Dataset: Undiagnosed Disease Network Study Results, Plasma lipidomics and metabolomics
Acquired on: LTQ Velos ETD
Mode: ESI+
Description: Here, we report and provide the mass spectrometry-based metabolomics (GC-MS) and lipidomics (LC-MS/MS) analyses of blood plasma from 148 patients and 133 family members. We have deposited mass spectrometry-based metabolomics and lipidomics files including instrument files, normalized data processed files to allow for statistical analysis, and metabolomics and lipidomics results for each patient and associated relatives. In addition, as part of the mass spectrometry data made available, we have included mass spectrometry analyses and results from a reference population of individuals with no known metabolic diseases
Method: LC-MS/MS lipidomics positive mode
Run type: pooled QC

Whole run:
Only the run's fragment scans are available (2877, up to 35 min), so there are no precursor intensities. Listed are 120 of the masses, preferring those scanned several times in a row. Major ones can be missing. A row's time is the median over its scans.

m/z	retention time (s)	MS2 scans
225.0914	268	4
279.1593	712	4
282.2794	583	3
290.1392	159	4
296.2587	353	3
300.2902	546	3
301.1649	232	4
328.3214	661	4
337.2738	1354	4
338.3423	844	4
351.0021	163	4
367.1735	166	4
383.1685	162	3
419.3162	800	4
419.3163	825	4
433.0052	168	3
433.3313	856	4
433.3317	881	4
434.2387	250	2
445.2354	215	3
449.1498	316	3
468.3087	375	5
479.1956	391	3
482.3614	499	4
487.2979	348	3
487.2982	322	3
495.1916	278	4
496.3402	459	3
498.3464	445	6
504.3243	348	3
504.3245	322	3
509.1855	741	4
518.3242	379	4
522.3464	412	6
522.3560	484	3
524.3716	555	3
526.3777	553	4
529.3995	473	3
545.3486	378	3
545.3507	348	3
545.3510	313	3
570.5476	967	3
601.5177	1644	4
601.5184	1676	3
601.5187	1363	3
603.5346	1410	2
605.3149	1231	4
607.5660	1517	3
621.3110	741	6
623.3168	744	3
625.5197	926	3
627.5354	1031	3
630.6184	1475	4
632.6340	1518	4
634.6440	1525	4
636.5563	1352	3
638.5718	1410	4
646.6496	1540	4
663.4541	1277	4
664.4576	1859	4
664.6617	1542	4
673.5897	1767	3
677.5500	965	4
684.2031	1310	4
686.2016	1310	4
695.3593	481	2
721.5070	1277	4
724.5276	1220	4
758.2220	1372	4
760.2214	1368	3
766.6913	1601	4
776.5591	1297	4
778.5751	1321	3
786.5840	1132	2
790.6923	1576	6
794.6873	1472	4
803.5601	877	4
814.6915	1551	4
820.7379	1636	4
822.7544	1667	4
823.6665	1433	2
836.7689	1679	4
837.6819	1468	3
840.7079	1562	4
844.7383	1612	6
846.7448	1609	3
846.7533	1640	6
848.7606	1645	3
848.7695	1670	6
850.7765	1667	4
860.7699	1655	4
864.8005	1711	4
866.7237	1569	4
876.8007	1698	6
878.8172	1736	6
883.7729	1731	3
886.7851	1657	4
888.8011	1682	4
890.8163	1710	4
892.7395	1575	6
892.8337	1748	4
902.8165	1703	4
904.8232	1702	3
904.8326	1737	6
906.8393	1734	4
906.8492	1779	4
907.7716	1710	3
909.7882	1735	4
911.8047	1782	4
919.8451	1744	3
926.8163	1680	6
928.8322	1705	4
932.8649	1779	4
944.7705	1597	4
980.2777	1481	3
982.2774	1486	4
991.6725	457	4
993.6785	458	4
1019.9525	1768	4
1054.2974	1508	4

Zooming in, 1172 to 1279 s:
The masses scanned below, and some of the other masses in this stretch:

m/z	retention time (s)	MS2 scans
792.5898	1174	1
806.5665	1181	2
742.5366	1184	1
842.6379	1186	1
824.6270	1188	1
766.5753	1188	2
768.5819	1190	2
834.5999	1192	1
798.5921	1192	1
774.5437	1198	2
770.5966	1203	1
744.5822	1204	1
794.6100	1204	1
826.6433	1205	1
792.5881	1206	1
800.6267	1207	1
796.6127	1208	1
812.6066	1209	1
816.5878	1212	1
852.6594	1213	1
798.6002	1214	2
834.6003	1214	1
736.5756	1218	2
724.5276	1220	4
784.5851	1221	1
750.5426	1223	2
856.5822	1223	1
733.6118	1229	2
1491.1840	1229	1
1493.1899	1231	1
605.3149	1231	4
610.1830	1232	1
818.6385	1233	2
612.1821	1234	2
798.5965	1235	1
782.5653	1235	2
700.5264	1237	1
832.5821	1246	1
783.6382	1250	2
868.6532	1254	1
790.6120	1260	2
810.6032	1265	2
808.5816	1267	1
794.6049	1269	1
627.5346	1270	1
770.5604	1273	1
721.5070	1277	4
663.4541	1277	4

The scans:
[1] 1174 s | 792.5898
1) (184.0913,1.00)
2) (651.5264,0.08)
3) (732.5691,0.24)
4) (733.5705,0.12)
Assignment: Ion formula probably C46H83NO7P+. This scan alone may not settle the call. Some main peaks are unassigned, so the spectrum may be mixed.

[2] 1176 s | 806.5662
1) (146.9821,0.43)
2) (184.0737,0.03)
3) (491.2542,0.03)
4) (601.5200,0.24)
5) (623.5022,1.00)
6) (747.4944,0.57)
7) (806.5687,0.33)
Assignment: Likely the lipid PC 36:3 (C44H82NO8P, [M+Na]+). Confidence 0.83.
Peaks: 146.9821 C2H5NaO4P+; 601.5200 C39H69O4+; 747.4944 C41H73NaO8P+ (C3H9N lost); 806.5687 C44H82NNaO8P+ (precursor)

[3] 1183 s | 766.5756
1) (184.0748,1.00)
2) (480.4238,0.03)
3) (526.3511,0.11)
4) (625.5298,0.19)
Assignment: Ion formula C44H81NO7P+; adduct and structure open.

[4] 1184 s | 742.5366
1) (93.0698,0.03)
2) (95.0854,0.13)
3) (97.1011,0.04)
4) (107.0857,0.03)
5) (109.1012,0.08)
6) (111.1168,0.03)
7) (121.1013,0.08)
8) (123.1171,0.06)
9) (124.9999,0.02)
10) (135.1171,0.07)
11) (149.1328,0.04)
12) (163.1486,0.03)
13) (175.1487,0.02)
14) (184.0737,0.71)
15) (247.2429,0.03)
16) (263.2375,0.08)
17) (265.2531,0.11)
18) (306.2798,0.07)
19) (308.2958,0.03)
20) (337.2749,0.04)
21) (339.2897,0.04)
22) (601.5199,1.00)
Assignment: Ion formula C41H77NO8P+; adduct and structure open. Confidence 1.00. Likely class: Glycerophospholipids.
Peaks: 95.0854 C7H11+; 109.1012 C8H13+; 121.1013 C9H13+; 123.1171 C9H15+; 135.1171 C10H15+; 149.1328 C11H17+; 184.0737 C5H15NO4P+; 263.2375 C18H31O+; 265.2531 C18H33O+; 306.2798 C20H36NO+; 337.2749 C21H37O3+; 339.2897 C21H39O3+; 601.5199 C39H69O4+

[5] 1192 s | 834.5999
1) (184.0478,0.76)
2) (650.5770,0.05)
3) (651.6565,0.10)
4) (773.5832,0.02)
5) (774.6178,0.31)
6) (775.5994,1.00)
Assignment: Ion C48H85NO8P+, likely [M+H]+ of C48H84NO8P; structure open. Confidence 0.85. Likely class: Glycerophospholipids. This scan alone may not settle the call.
Peaks: 775.5994 C47H84O6P+ (CHNO2 lost)

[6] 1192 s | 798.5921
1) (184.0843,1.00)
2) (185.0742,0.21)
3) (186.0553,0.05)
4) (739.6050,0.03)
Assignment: Ion formula probably C45H83NO8P+. The selected precursor is its M+2 isotope peak.

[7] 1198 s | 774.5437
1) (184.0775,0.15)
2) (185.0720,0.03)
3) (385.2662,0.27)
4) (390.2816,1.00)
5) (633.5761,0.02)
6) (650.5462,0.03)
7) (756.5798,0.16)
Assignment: Ion formula probably C45H77NO7P+.

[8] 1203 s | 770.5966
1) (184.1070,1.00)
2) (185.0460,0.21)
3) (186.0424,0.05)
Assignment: Ion formula probably C47H80NO7+. This scan alone may not settle the call. Some main peaks are unassigned, so the spectrum may be mixed.

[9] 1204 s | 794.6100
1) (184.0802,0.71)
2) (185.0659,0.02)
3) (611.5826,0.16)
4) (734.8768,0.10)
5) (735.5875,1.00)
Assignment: Ion formula probably C46H85NO7P+. This scan alone may not settle the call.

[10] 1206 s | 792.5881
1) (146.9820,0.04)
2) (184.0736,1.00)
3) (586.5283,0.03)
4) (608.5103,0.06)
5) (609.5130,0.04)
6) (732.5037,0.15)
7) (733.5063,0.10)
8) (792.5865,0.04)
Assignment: Likely the lipid PC O-38:6 (C46H82NO7P, [M+H]+). Confidence 0.90.
Peaks: 184.0736 C5H15NO4P+; 792.5865 C46H83NO7P+ (precursor)

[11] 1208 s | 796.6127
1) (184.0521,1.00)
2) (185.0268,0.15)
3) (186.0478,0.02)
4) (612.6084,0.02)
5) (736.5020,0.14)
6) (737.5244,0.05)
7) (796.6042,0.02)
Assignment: A weak lead: PC O-38:5, C46H84NO7P, [M+H]+. The selected precursor is its M+2 isotope peak. Confidence 0.55.

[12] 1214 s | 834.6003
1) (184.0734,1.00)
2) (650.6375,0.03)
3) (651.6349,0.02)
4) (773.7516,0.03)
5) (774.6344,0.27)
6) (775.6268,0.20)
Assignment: Level 3: PC 40:6 | C48H84NO8P | [M+H]+. Sum composition; the individual chains are not resolved.
Peaks: 184.0734 C5H15NO4P+

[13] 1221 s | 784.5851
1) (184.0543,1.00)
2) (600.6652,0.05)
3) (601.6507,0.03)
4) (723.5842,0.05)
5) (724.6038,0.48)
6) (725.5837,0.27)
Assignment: Ion formula probably C44H83NO8P+. This scan alone may not settle the call. Some main peaks are unassigned, so the spectrum may be mixed.

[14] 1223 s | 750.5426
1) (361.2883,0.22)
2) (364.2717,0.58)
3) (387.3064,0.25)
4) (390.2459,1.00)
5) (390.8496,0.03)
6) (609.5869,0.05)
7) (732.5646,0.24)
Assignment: A weak lead: PE 38:4, C43H78NO8P, [M+H-H2O]+. Confidence 0.59.
Peaks: 387.3064 C29H39+

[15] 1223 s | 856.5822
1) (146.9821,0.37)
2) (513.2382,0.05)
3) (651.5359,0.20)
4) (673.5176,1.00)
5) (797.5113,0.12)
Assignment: A weak lead: PC 40:6, C48H84NO8P, [M+Na]+. Confidence 0.61.
Peaks: 146.9821 C2H5NaO4P+; 513.2382 C27H39NaO6P+; 651.5359 C43H71O4+; 797.5113 C45H75NaO8P+ (C3H9N lost)

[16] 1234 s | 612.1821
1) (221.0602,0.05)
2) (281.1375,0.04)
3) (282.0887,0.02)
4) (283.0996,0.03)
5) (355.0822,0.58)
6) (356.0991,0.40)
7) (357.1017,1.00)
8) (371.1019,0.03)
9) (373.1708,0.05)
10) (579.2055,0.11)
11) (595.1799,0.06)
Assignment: Likely siloxane background ion. This scan alone may not settle the call. Confidence 0.93.

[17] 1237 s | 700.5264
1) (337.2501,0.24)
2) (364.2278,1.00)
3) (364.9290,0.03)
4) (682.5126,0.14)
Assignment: Ion C39H75NO7P+, likely [M+H]+ of C39H74NO7P; structure open. Confidence 0.74. Likely class: Glycerophospholipids. This scan alone may not settle the call.
Peaks: 337.2501 C17H38O4P+; 364.2278 C24H30NO2+

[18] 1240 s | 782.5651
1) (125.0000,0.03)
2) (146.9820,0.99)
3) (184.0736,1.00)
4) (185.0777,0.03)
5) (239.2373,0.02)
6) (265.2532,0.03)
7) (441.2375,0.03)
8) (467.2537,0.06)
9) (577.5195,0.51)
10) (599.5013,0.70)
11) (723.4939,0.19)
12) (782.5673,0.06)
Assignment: Ion formula C42H82NNaO8P+; adduct and structure open. Confidence 0.97. Likely class: Glycerophospholipids.
Peaks: 146.9820 C2H5NaO4P+; 467.2537 C23H41NaO6P+; 599.5013 C37H68NaO4+; 723.4939 C39H73NaO8P+ (C3H9N lost); 782.5673 C42H82NNaO8P+ (precursor)

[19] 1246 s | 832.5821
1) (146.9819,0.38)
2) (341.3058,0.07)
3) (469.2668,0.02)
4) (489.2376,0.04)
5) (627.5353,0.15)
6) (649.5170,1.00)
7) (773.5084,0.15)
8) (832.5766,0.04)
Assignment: A weak lead: PC 38:4, C46H84NO8P, [M+Na]+. Confidence 0.50.
Peaks: 146.9819 C2H5NaO4P+; 341.3058 C21H41O3+; 773.5084 C43H75NaO8P+ (C3H9N lost); 832.5766 C46H84NNaO8P+ (precursor)

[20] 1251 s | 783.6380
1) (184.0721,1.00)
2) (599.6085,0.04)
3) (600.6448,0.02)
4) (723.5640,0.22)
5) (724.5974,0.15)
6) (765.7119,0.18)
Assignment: sphingomyelin; SM 40:3;O2; C45H87N2O6P; [M+H]+. Sum composition; the individual chains are not resolved.

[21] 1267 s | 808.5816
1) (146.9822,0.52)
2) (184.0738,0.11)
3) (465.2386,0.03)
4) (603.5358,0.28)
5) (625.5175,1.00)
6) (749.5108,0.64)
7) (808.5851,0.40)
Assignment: Ion formula probably C44H84NNaO8P+. Confidence 0.64. Likely class: Glycerophospholipids.
Peaks: 146.9822 C2H5NaO4P+; 603.5358 C39H71O4+; 749.5108 C41H75NaO8P+ (C3H9N lost); 808.5851 C44H84NNaO8P+ (precursor)

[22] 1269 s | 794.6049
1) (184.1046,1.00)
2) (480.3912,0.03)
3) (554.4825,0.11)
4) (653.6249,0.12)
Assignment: Ion formula probably C46H85NO7P+. Some main peaks are unassigned, so the spectrum may be mixed.

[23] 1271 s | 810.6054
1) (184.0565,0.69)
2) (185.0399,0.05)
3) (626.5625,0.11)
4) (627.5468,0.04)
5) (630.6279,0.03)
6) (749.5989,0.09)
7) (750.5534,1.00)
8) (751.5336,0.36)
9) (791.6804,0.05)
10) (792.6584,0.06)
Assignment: Ion C46H85NO8P+, likely [M+H]+ of C46H84NO8P; structure open. Confidence 0.83.
Peaks: 626.5625 C38H77NO3P+; 750.5534 C44H79O7P+•

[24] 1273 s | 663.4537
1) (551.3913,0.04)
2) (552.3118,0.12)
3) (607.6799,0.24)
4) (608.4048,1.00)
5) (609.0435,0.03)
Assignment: Ion formula C42H64O4P+; adduct and structure open. This scan alone may not settle the call.

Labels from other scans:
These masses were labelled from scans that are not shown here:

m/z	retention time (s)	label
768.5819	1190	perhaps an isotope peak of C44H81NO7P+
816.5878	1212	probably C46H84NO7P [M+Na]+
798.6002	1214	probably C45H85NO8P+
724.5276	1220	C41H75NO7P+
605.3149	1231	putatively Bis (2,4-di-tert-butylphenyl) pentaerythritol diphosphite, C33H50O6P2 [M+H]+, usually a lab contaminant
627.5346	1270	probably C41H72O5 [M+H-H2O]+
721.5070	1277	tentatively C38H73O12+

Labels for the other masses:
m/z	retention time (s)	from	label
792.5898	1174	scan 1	tentatively C46H83NO7P+ (the spectrum may be mixed)
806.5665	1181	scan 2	likely PC 36:3, C44H82NO8P [M+Na]+
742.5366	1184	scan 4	C41H77NO8P+
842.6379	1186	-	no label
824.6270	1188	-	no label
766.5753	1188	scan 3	probably C44H81NO7P+
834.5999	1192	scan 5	probably C48H84NO8P [M+H]+
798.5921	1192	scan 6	perhaps an isotope peak of C45H83NO8P+
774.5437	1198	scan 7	tentatively C45H77NO7P+
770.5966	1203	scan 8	tentatively C47H80NO7+ (the spectrum may be mixed)
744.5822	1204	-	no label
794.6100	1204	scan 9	tentatively C46H85NO7P+
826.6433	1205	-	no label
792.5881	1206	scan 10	likely PC O-38:6, C46H82NO7P [M+H]+
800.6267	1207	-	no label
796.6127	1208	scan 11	perhaps an isotope peak of C46H85NO7P+
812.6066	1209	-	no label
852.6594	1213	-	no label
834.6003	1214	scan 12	PC 40:6, C48H84NO8P [M+H]+
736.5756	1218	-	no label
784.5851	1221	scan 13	tentatively C44H83NO8P+ (the spectrum may be mixed)
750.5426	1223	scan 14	tentatively PE 38:4, C43H78NO8P [M+H-H2O]+
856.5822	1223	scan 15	tentatively PC 40:6, C48H84NO8P [M+Na]+
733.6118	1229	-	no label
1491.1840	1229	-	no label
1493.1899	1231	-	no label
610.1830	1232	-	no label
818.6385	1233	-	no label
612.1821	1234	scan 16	probably a siloxane background ion
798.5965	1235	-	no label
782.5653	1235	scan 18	C42H82NNaO8P+
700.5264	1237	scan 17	probably C39H74NO7P [M+H]+
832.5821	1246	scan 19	tentatively PC 38:4, C46H84NO8P [M+Na]+
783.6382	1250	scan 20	SM 40:3;O2, C45H87N2O6P [M+H]+
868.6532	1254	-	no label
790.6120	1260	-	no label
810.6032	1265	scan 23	probably C46H84NO8P [M+H]+
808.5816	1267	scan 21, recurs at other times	tentatively C44H84NNaO8P+ (perhaps background, or a peak's tail)
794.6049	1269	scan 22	tentatively C46H85NO7P+ (the spectrum may be mixed)
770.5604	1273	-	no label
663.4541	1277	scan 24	probably C42H64O4P+